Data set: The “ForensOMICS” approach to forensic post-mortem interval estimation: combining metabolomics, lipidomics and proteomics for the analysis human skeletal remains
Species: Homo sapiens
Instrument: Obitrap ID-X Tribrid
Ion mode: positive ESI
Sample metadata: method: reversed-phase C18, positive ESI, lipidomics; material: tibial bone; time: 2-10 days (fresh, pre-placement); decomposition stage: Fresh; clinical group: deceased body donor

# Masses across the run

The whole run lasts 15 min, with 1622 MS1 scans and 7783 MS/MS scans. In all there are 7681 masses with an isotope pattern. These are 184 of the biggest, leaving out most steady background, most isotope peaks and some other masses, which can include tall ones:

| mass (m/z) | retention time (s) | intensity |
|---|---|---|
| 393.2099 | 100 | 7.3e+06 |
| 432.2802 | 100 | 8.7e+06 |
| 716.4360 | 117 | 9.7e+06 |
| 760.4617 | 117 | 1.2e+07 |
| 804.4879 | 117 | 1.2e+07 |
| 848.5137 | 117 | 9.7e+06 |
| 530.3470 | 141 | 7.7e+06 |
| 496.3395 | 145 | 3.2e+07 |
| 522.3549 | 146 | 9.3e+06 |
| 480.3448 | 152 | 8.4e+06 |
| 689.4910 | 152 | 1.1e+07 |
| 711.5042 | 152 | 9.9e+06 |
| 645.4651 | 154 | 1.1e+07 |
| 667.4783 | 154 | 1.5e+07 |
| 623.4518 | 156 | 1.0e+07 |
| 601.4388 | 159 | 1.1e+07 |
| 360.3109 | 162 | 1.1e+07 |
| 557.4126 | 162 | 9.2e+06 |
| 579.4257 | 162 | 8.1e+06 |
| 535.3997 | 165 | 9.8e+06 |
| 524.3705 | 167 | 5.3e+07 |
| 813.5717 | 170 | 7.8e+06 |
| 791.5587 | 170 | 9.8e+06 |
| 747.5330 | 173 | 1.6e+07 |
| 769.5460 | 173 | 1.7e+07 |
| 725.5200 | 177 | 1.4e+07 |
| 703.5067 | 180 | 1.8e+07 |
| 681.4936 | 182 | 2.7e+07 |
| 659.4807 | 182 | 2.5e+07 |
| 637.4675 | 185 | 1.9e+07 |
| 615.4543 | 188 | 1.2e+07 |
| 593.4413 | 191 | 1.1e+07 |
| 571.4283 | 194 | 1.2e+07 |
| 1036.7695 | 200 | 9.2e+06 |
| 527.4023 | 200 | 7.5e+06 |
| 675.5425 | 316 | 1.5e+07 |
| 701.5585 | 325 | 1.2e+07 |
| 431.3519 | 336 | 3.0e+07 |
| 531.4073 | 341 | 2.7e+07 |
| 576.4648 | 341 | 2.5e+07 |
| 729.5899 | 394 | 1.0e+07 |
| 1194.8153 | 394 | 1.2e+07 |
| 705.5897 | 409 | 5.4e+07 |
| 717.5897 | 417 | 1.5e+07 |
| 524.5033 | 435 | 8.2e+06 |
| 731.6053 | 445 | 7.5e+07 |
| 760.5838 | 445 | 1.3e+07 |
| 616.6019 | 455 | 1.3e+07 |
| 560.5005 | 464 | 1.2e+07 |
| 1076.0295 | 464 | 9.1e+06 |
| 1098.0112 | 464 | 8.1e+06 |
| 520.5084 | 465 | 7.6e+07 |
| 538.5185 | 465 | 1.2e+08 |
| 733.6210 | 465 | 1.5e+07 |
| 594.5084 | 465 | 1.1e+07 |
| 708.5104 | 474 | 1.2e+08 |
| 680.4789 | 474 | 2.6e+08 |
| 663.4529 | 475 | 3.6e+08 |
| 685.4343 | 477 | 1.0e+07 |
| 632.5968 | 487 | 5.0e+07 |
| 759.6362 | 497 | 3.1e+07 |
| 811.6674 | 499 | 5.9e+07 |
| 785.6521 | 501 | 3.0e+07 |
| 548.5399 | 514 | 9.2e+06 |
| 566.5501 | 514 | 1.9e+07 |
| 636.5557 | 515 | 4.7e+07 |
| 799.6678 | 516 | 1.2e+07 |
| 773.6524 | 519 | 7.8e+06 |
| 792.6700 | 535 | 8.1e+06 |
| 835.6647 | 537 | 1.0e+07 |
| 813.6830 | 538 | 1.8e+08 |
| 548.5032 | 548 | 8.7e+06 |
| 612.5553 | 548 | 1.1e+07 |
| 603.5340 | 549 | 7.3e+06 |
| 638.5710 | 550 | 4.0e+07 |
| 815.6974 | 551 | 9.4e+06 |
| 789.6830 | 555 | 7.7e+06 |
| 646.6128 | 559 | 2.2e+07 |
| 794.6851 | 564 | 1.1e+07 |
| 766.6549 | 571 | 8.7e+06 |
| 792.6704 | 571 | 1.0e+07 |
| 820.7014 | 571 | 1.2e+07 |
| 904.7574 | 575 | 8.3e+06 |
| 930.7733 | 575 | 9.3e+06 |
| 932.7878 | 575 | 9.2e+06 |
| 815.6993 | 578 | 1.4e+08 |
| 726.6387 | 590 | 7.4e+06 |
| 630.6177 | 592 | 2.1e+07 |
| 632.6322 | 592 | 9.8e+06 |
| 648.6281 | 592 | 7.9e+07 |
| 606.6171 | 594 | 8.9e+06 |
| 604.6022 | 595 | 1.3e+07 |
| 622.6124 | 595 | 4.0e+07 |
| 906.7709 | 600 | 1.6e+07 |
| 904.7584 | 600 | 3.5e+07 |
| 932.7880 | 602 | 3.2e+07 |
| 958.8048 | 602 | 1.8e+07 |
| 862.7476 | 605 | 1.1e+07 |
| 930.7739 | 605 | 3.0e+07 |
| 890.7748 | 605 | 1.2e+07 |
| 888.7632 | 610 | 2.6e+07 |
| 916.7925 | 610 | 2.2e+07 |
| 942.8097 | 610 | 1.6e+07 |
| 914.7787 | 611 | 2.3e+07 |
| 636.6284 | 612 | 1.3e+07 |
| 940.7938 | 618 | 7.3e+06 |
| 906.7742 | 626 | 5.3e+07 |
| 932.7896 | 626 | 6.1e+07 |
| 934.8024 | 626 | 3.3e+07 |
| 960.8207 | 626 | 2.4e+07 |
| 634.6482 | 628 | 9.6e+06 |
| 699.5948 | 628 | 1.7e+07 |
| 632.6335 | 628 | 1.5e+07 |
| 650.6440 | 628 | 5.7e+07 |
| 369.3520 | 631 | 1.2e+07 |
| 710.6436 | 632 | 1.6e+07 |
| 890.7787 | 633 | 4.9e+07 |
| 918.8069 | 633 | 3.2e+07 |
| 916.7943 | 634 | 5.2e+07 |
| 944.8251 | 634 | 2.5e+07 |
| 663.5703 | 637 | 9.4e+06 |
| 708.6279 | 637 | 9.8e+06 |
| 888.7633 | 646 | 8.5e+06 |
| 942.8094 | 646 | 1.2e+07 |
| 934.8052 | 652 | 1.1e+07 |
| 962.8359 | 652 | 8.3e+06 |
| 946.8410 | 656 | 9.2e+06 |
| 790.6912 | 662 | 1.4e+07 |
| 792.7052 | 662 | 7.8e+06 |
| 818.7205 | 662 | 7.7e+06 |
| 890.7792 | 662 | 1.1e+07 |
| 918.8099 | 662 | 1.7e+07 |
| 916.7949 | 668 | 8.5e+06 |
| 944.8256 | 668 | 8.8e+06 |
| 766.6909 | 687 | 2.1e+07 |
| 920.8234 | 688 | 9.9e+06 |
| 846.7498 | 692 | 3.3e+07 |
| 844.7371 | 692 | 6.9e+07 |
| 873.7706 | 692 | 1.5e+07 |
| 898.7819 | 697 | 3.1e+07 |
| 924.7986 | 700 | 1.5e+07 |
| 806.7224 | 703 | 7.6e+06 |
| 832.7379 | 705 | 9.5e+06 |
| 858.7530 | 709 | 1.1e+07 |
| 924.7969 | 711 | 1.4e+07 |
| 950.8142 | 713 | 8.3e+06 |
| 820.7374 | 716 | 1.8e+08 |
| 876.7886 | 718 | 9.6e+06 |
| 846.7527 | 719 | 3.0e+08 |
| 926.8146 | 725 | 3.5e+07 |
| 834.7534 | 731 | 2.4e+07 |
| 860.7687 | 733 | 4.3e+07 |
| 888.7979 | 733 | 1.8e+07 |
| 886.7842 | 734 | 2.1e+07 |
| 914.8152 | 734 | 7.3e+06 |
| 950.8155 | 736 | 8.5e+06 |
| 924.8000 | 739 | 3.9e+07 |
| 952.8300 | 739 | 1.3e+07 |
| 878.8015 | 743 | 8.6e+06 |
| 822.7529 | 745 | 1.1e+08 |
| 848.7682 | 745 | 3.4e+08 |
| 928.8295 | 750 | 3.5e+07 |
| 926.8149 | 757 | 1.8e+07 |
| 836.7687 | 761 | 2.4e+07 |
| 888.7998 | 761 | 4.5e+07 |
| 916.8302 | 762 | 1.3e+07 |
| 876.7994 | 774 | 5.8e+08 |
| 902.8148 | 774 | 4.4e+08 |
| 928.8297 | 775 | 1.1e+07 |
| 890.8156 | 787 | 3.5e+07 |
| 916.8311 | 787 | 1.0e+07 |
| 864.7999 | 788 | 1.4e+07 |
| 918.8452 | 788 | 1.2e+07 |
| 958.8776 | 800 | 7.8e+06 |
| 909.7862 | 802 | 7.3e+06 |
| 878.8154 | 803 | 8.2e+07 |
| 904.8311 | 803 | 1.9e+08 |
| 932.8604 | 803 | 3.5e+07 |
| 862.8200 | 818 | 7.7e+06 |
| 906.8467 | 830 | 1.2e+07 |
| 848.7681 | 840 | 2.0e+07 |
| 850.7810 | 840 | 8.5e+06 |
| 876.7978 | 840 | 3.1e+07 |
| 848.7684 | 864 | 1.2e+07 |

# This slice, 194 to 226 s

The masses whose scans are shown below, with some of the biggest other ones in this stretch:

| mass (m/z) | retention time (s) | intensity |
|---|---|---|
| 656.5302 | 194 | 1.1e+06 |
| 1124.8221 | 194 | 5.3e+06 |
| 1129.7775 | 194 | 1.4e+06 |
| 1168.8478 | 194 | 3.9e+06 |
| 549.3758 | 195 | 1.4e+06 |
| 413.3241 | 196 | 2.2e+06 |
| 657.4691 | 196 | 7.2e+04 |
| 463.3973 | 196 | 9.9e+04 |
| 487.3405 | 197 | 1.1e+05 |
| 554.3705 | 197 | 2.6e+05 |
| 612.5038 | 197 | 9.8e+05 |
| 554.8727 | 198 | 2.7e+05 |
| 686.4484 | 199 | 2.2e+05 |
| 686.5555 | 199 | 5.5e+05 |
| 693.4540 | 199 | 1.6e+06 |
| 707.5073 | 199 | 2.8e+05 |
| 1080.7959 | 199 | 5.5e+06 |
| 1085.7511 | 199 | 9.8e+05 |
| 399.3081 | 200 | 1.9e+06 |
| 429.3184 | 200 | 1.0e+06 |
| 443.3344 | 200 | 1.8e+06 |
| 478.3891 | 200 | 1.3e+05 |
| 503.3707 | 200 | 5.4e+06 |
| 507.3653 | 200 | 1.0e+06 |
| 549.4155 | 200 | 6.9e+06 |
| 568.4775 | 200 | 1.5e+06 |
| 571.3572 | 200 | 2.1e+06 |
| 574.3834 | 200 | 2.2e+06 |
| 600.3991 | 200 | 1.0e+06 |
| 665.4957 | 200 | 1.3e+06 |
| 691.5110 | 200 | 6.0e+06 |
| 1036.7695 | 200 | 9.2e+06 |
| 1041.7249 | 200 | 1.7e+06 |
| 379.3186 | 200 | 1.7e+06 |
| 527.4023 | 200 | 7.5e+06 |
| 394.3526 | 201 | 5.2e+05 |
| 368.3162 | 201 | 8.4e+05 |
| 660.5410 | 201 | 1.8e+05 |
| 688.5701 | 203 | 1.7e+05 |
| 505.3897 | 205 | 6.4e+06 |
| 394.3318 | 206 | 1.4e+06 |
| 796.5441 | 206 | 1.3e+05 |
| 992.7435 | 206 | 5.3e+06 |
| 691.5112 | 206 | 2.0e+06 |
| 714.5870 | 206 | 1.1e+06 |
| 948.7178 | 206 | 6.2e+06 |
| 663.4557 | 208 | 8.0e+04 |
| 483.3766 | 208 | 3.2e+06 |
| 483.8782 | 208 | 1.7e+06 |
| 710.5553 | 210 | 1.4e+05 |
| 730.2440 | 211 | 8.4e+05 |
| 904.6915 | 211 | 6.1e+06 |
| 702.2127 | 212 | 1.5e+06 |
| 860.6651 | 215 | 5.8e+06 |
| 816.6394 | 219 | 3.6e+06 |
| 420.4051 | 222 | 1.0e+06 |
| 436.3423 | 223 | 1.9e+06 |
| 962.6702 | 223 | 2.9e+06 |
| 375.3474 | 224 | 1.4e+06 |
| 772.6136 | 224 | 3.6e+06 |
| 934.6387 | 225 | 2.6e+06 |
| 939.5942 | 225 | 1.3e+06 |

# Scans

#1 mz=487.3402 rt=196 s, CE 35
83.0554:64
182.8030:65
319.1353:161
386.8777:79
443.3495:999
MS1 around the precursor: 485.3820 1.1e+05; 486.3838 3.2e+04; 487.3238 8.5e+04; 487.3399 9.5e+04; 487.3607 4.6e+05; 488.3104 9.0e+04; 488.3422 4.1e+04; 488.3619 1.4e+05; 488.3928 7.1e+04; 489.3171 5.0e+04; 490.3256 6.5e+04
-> Ion formula probably C30H47O5+. A better scan would help confirm this. The spectrum may be mixed.
Assigned peaks: 443.3495 C29H47O3+
Ranked candidates for C30H46O5 [M+H]+: Quillaic acid, CC1(C)CCC2(C(=O)O)C(O)CC3(C)C(=CCC4C5(C)CCC(O)C(C)(C=O)C5CCC43C)C2C1, p=0.25 | something else, p=0.75

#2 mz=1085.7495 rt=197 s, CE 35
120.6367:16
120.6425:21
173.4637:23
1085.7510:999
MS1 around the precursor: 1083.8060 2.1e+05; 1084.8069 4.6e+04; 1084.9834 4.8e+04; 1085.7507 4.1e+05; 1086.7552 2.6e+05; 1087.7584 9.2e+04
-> Ion formula probably C54H110NaO19+. This ion alone may not settle the call.

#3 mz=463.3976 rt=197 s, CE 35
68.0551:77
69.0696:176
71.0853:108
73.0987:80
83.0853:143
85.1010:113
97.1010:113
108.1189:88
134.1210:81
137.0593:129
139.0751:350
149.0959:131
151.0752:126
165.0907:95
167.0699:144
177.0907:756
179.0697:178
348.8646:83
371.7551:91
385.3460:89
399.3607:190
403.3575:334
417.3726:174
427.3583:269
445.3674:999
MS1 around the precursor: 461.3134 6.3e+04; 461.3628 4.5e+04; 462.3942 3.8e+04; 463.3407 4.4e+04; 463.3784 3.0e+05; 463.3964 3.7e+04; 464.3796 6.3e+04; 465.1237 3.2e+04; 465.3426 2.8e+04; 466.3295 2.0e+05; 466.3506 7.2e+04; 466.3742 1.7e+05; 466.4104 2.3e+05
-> Ion formula probably C29H52NO3+. The selected precursor is its M+1 isotope peak. The spectrum may be mixed.

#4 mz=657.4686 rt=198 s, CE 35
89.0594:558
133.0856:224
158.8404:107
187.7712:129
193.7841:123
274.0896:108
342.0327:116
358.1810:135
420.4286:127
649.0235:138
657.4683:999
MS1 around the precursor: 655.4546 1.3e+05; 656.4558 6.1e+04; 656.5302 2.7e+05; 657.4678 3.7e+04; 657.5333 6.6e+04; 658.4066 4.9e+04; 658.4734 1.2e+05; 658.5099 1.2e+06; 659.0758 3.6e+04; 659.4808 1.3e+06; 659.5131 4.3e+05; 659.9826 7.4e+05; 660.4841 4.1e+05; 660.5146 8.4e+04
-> Low-mass fragments fit 89.0594 C4H9O2+. The spectrum may be mixed.

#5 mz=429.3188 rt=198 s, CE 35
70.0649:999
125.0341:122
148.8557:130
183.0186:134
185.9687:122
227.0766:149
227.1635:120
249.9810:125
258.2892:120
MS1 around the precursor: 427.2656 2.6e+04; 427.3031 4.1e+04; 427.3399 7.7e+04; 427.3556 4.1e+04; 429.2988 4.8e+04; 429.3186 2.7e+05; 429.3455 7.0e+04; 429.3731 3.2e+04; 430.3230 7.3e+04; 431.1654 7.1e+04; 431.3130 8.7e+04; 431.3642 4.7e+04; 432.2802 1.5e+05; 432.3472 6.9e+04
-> Low-mass fragments fit 125.0341 C5H5N2O2+, 70.0649 C4H8N+.

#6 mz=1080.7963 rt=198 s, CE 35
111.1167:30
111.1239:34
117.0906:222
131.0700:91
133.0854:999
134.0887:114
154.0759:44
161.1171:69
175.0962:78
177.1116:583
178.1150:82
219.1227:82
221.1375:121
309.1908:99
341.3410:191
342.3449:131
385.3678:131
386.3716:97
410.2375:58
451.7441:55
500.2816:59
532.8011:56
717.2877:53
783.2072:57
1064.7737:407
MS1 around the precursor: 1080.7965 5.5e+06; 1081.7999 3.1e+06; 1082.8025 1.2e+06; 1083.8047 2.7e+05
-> [M+NH4]+ of C54H110O19; a weak lead is CCCCCCCCCCCCCCCCCCOCCOCCOCCOCCOCCOCCOCCOCCOCCOCCOCCOCCOCCOCCOCCOCCOCCOCCO or something close to it.
Assigned peaks: 410.2375 C18H36NO9+ | 385.3678 C24H49O3+ | 341.3410 C22H45O2+ | 309.1908 C14H29O7+ | 221.1375 C10H21O5+ | 219.1227 C10H19O5+ | 177.1116 C8H17O4+ | 175.0962 C8H15O4+ | 161.1171 C8H17O3+ | 131.0700 C6H11O3+ | 117.0906 C6H13O2+
Ranked candidates for C54H110O19 [M+NH4]+: CCCCCCCCCCCCCCCCCCOCCOCCOCCOCCOCCOCCOCCOCCOCCOCCOCCOCCOCCOCCOCCOCCOCCOCCO, p=0.30 | something else, p=0.70

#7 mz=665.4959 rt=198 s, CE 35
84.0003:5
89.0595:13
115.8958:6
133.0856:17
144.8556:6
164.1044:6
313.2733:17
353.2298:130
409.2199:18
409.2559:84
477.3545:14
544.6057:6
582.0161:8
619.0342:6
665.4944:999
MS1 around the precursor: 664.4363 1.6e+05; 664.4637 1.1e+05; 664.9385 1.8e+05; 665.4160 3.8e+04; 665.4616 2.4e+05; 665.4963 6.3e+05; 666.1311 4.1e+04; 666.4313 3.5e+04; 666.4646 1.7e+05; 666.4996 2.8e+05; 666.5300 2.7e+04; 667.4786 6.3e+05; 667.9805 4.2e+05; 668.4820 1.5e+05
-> C37H70NaO8+; most likely C37H70O8 as [M+Na]+. No structure assigned.
Assigned peaks: 665.4944 C37H70NaO8+ (precursor) | 477.3545 C27H50NaO5+ | 409.2559 C21H38NaO6+ | 409.2199 C20H34NaO7+ | 313.2733 C19H37O3+

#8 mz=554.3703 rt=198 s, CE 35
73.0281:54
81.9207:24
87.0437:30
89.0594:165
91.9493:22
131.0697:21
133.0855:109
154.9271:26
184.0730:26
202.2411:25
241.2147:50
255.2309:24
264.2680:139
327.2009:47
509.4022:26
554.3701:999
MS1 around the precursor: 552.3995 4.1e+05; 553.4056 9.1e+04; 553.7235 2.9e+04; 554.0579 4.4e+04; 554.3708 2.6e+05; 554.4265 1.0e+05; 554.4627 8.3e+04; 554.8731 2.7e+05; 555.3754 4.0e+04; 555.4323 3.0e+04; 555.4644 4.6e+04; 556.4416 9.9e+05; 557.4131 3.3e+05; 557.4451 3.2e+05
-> Ion formula probably C30H52NO8+. This spectrum alone may not be enough to confirm it. The spectrum may be mixed.
Assigned peaks: 554.3701 C30H52NO8+ (precursor) | 327.2009 C14H31O8+ | 264.2680 C18H34N+ | 255.2309 C16H31O2+ | 241.2147 C15H29O2+ | 131.0697 C6H11O3+ | 87.0437 C4H7O2+ | 73.0281 C3H5O2+
Ranked candidates for C30H51NO8 [M+H]+: CCC1OC(=O)CC(O)C(C)C(OC2OC(C)CC(N(C)C)C2O)C(C)CC(C)C(=O)C=CC2(C)OC2C1C, p=0.13 | Izenamicin B2, CCC1OC(=O)CC(O)C(C)C(OC2OC(C)CC(N(C)C)C2O)C(C)CC(C)C(=O)C=CC(C)=CC1CO, p=0.10 | CCC1OC(=O)C(C)=CC(C)C(OC2OC(C)CC(N(C)C)C2O)C(C)(OC)CC(C)C(=O)C(C)=CC1(C)O, p=0.07 | CCC1OC(=O)C(C)C(O)C(C)C(OC2OC(C)CC(N(C)C)C2O)C(C)(OC)CC(C)=C2OC1(C)C=C2C, p=0.05 | something else, p=0.65

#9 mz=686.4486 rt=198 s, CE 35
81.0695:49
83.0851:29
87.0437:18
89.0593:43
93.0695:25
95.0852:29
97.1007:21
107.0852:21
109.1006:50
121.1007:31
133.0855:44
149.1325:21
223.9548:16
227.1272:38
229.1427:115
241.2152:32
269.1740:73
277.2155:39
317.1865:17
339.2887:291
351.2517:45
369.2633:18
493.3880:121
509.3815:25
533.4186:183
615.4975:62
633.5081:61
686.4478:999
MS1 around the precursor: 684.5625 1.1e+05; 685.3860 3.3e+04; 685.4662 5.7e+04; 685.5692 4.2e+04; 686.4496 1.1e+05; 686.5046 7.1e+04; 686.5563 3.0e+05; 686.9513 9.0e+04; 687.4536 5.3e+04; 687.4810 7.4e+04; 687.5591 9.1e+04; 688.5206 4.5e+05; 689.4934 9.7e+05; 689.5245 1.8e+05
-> Ion formula probably C37H65KN3O6+. This ion alone may not settle the call. The spectrum may be mixed.
Assigned peaks: 686.4478 C37H65KN3O6+ (precursor) | 533.4186 C33H57O5+ | 509.3815 C30H53O6+ | 493.3880 C30H53O5+ | 369.2633 C21H37O5+ | 351.2517 C21H35O4+ | 339.2887 C21H39O3+ | 317.1865 C18H30KO2+ | 277.2155 C18H29O2+ | 269.1740 C15H25O4+ | 241.2152 C15H29O2+ | 229.1427 C12H21O4+ | 227.1272 C12H19O4+ | 149.1325 C11H17+ | 121.1007 C9H13+ | 109.1006 C8H13+ | 107.0852 C8H11+ | 97.1007 C7H13+ | 95.0852 C7H11+ | 93.0695 C7H9+ | 87.0437 C4H7O2+ | 83.0851 C6H11+ | 81.0695 C6H9+

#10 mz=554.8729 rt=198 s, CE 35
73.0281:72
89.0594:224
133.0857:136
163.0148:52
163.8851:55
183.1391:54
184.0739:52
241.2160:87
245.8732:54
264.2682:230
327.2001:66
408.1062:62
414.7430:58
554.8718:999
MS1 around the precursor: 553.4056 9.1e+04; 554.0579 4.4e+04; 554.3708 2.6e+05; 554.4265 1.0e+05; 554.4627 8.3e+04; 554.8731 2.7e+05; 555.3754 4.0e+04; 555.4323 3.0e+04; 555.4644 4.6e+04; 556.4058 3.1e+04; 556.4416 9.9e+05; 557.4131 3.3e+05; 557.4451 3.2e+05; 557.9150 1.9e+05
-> Low-mass fragments fit 89.0594 C4H9O2+, 73.0281 C3H5O2+. The spectrum may be mixed.

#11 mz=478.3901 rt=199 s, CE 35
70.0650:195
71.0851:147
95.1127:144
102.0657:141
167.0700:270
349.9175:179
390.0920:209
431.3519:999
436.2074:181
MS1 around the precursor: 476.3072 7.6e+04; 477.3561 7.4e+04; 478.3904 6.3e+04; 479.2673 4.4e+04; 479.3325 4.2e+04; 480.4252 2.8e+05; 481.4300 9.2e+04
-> Ion formula probably C29H52NO4+. A better scan would help confirm this.
Assigned peaks: 431.3519 C28H47O3+ | 167.0700 C9H11O3+ | 71.0851 C5H11+

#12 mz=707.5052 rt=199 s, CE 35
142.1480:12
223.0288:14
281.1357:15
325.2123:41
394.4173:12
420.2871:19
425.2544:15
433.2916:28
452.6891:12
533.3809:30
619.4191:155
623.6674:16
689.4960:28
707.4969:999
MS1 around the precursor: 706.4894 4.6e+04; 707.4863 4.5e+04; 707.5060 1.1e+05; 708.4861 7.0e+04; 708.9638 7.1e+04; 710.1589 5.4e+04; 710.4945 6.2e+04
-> Unknown.

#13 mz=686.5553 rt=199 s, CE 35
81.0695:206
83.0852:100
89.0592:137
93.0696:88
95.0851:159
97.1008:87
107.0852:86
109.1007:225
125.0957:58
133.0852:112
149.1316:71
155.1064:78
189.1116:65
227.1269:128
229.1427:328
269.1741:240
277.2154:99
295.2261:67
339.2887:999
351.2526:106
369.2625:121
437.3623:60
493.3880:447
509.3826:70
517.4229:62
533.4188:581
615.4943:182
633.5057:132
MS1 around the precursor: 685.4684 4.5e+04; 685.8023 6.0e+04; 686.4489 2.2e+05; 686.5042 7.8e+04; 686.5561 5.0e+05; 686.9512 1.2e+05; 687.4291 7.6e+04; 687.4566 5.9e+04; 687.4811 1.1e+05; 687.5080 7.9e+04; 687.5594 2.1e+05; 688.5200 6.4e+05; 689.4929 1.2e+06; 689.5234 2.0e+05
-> Ion formula probably C39H76NO8+.
Assigned peaks: 633.5057 C39H69O6+ | 615.4943 C39H67O5+ | 437.3623 C27H49O4+ | 369.2625 C21H37O5+ | 351.2526 C21H35O4+ | 339.2887 C21H39O3+ | 295.2261 C18H31O3+ | 277.2154 C18H29O2+ | 269.1741 C15H25O4+ | 229.1427 C12H21O4+ | 227.1269 C12H19O4+ | 189.1116 C9H17O4+ | 155.1064 C9H15O2+ | 149.1316 C11H17+ | 125.0957 C8H13O+ | 109.1007 C8H13+ | 107.0852 C8H11+ | 97.1008 C7H13+ | 95.0851 C7H11+ | 93.0696 C7H9+ | 83.0852 C6H11+ | 81.0695 C6H9+

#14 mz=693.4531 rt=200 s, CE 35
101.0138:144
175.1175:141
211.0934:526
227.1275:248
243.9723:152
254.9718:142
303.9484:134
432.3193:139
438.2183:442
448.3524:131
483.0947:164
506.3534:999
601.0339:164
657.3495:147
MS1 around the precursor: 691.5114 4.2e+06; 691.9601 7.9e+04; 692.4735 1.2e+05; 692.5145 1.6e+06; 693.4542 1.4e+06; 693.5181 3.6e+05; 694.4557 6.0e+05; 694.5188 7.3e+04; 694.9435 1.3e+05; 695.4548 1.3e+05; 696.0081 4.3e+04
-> The ion is C37H66NaO10+. A better scan would help confirm this.

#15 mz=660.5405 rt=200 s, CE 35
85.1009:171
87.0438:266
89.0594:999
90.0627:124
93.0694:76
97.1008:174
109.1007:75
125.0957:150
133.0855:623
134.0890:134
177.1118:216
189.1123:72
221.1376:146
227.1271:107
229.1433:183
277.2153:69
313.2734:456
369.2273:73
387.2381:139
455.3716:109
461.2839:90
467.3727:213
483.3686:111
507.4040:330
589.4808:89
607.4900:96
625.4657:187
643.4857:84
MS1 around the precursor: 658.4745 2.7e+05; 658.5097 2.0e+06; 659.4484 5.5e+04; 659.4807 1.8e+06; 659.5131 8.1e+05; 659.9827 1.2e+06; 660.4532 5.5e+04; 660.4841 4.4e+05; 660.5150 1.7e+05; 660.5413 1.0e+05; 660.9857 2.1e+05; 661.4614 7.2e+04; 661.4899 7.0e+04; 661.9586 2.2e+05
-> Comes out with scan 7, and the two masses fit one molecule, C37H70O8, as [M+Na]+ there and [M+NH4]+ here. So this ion is probably C37H74NO8+.
Assigned peaks: 607.4900 C37H67O6+ | 589.4808 C37H65O5+ | 455.3716 C27H51O5+ | 313.2734 C19H37O3+ | 277.2153 C18H29O2+ | 229.1433 C12H21O4+ | 227.1271 C12H19O4+ | 189.1123 C9H17O4+ | 125.0957 C8H13O+ | 109.1007 C8H13+ | 97.1008 C7H13+ | 93.0694 C7H9+ | 87.0438 C4H7O2+ | 85.1009 C6H13+

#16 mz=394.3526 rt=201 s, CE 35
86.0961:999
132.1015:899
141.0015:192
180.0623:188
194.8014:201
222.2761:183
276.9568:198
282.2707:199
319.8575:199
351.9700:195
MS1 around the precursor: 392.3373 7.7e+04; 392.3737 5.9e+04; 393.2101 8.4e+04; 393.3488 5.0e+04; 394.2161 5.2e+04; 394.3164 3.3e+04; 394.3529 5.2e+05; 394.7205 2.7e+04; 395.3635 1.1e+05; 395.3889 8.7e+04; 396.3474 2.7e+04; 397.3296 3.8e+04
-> Low-mass fragments fit 132.1015 C6H14NO2+, 86.0961 C5H12N+.

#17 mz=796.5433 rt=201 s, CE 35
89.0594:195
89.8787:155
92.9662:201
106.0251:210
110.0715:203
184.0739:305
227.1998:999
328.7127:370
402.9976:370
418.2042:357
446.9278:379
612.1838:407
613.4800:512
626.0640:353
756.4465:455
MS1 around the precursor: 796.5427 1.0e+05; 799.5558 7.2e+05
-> Ion formula probably C42H80NNaO9P+. A better scan would help confirm this.

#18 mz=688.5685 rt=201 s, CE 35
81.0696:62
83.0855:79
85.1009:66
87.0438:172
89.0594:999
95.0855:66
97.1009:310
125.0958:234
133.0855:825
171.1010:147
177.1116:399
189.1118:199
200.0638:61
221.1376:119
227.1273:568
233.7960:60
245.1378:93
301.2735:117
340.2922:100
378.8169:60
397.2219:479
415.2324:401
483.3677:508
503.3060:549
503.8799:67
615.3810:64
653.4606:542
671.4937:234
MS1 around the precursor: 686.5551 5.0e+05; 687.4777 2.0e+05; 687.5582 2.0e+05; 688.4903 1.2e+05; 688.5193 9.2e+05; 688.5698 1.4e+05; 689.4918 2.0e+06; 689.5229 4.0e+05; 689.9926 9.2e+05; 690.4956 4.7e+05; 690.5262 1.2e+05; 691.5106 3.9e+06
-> Low-mass fragments fit 171.1010 C9H15O3+, 125.0958 C8H13O+, 97.1009 C7H13+, 95.0855 C7H11+, 89.0594 C4H9O2+, 87.0438 C4H7O2+, 85.1009 C6H13+, 83.0855 C6H11+, 81.0696 C6H9+. The spectrum may be mixed.

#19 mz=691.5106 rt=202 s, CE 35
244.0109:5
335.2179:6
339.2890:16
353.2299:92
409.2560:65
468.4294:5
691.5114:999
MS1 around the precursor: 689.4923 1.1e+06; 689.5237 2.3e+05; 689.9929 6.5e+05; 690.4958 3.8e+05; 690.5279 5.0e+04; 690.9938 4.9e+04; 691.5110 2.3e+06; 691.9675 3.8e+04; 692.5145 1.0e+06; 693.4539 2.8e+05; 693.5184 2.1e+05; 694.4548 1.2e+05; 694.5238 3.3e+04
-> C39H72NaO8+; most likely C39H72O8 as [M+Na]+. No structure assigned.
Assigned peaks: 691.5114 C39H72NaO8+ (precursor) | 339.2890 C21H39O3+ | 335.2179 C18H32NaO4+

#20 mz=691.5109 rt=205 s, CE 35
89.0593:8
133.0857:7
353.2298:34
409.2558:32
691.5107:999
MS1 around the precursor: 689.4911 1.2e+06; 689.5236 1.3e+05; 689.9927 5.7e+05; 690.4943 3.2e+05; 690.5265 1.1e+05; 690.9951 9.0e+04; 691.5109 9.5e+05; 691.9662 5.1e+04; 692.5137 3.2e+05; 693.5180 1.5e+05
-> C39H72NaO8+; most likely C39H72O8 as [M+Na]+. No structure assigned.

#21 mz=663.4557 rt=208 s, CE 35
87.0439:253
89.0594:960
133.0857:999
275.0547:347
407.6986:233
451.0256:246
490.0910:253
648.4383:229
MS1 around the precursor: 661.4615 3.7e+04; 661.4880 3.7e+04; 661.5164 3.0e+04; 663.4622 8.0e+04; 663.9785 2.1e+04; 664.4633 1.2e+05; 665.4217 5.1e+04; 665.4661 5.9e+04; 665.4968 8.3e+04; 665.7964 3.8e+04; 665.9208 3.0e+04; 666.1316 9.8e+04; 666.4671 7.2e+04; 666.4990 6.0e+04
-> Low-mass fragments fit 89.0594 C4H9O2+, 87.0439 C4H7O2+.

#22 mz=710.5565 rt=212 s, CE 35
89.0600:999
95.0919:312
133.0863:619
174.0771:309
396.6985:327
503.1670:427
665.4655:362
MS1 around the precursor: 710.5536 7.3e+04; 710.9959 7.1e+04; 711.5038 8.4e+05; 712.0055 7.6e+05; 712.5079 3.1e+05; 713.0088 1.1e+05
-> Ion formula probably C41H76NO8+.

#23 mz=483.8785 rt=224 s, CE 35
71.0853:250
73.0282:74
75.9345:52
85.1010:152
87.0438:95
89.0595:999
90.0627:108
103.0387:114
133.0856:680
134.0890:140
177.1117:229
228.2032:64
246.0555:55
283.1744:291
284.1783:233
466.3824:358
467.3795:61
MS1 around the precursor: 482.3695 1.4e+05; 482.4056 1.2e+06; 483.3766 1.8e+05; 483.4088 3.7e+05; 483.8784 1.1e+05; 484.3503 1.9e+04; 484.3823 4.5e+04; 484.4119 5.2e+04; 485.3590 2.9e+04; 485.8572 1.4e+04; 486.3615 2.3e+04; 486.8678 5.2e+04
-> Low-mass fragments fit 103.0387 C4H7O3+, 89.0595 C4H9O2+, 87.0438 C4H7O2+, 85.1010 C6H13+, 73.0282 C3H5O2+, 71.0853 C5H11+. The spectrum may be mixed.

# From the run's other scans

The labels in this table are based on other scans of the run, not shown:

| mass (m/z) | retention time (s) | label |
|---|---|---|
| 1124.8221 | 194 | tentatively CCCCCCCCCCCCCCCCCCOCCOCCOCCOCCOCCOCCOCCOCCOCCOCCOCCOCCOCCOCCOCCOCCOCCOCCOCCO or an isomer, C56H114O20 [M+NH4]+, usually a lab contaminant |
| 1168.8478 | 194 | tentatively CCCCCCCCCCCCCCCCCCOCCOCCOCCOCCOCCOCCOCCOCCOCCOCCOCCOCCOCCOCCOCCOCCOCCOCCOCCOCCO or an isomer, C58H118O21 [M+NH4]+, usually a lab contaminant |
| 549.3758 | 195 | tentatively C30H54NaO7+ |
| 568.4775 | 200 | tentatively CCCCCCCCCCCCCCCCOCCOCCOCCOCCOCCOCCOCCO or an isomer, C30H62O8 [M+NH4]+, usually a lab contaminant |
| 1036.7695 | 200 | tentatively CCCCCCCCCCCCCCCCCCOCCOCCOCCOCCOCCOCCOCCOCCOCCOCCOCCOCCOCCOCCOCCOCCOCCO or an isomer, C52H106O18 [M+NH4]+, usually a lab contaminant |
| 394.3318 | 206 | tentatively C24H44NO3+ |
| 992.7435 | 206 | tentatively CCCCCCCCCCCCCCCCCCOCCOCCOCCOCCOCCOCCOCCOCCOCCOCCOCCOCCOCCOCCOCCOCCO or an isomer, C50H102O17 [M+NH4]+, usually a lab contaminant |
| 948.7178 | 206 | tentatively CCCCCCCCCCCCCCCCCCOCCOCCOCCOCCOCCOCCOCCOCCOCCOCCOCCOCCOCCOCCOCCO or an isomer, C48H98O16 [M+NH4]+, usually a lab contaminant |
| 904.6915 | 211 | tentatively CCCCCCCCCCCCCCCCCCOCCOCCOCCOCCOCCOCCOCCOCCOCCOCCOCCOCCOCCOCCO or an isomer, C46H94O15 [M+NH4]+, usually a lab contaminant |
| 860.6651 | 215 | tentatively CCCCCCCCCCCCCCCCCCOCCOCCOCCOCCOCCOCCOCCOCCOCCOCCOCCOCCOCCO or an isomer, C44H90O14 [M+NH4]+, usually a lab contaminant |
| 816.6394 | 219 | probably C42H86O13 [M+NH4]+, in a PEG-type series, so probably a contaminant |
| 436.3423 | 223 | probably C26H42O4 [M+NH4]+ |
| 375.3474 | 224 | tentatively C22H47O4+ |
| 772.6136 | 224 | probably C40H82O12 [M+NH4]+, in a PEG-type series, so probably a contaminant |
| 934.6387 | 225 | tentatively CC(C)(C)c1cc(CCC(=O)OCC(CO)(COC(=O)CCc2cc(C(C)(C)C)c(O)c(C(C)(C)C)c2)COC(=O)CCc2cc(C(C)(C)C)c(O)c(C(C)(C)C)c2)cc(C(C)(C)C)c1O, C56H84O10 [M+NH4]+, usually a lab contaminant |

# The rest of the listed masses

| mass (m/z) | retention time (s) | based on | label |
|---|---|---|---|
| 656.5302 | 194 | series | likely a PEG-type polymer or detergent, in a series with steps of C2H4O |
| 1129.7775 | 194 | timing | probably [M+Na]+ of the molecule that gives 1124.8221 (C56H114O20), usually a lab contaminant |
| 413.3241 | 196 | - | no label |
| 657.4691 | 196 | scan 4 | no label |
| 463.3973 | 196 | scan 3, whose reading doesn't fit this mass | no label |
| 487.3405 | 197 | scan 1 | tentatively C30H47O5+ (the spectrum may be mixed) |
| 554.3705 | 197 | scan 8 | tentatively C30H52NO8+ (the spectrum may be mixed) |
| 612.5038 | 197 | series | likely a PEG-type polymer or detergent, in a series with steps of C2H4O |
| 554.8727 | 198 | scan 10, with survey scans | probably an isotope peak of 554.3705 |
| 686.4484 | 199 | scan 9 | tentatively C37H65KN3O6+ (the spectrum may be mixed) |
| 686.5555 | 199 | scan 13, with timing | probably [M+NH4]+ of the molecule that gives 691.5110 (C39H72O8) |
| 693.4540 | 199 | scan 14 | probably C37H66NaO10+ |
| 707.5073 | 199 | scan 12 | no label |
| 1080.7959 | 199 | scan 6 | tentatively CCCCCCCCCCCCCCCCCCOCCOCCOCCOCCOCCOCCOCCOCCOCCOCCOCCOCCOCCOCCOCCOCCOCCOCCO or an isomer, C54H110O19 [M+NH4]+, usually a lab contaminant |
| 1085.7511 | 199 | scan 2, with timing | probably [M+Na]+ of the molecule that gives 1080.7959 (C54H110O19), usually a lab contaminant |
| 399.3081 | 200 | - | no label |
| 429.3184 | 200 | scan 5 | no label |
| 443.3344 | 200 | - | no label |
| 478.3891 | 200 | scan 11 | tentatively C29H52NO4+ |
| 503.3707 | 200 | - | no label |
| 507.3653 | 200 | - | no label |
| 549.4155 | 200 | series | likely a PEG-type polymer or detergent, in a series with steps of C2H4O |
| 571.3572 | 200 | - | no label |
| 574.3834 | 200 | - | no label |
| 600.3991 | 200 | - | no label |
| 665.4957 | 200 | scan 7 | probably C37H70O8 [M+Na]+ |
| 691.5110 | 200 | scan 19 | probably C39H72O8 [M+Na]+ |
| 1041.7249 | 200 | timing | probably [M+Na]+ of the molecule that gives 1036.7695 (C52H106O18), usually a lab contaminant |
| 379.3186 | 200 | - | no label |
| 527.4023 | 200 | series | likely a PEG-type polymer or detergent, in a series with steps of C2H4O |
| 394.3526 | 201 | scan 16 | no label |
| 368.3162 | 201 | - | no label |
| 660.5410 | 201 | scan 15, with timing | probably [M+NH4]+ of the molecule that gives 665.4957 (C37H70O8) |
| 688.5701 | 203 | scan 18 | no label |
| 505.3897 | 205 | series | likely a PEG-type polymer or detergent, in a series with steps of C2H4O |
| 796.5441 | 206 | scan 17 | tentatively C42H80NNaO9P+ |
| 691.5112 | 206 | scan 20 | probably C39H72O8 [M+Na]+ |
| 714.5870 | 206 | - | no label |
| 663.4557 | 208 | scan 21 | no label |
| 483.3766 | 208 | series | likely a PEG-type polymer or detergent, in a series with steps of C2H4O |
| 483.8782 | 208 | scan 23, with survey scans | probably an isotope peak of 483.3766 |
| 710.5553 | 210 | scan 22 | tentatively C41H76NO8+ |
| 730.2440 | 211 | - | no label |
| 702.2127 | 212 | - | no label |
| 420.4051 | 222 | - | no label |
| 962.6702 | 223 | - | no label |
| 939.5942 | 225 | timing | probably [M+Na]+ of the molecule that gives 934.6387 (C56H84O10), usually a lab contaminant |

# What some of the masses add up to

- At 194 s, 2 masses probably come from one molecule, tentatively CCCCCCCCCCCCCCCCCCOCCOCCOCCOCCOCCOCCOCCOCCOCCOCCOCCOCCOCCOCCOCCOCCOCCOCCOCCO or an isomer (C56H114O20), usually a lab contaminant: 1124.8221 [M+NH4]+ and 1129.7775 [M+Na]+.
- At 199 s, 2 masses probably come from one molecule, tentatively CCCCCCCCCCCCCCCCCCOCCOCCOCCOCCOCCOCCOCCOCCOCCOCCOCCOCCOCCOCCOCCOCCOCCOCCO or an isomer (C54H110O19), usually a lab contaminant: 1080.7959 [M+NH4]+ and 1085.7511 [M+Na]+.
- At 200 s, 2 masses probably come from one molecule, tentatively CCCCCCCCCCCCCCCCCCOCCOCCOCCOCCOCCOCCOCCOCCOCCOCCOCCOCCOCCOCCOCCOCCOCCO or an isomer (C52H106O18), usually a lab contaminant: 1036.7695 [M+NH4]+ and 1041.7249 [M+Na]+.
- At 200 s, 2 masses probably come from one molecule, C39H72O8: 691.5110 [M+Na]+ and 686.5555 [M+NH4]+.
- At 200 s, 2 masses probably come from one molecule, C37H70O8: 665.4957 [M+Na]+ and 660.5410 [M+NH4]+.
- At 225 s, 2 masses probably come from one molecule, tentatively CC(C)(C)c1cc(CCC(=O)OCC(CO)(COC(=O)CCc2cc(C(C)(C)C)c(O)c(C(C)(C)C)c2)COC(=O)CCc2cc(C(C)(C)C)c(O)c(C(C)(C)C)c2)cc(C(C)(C)C)c1O (C56H84O10), usually a lab contaminant: 934.6387 [M+NH4]+ and 939.5942 [M+Na]+.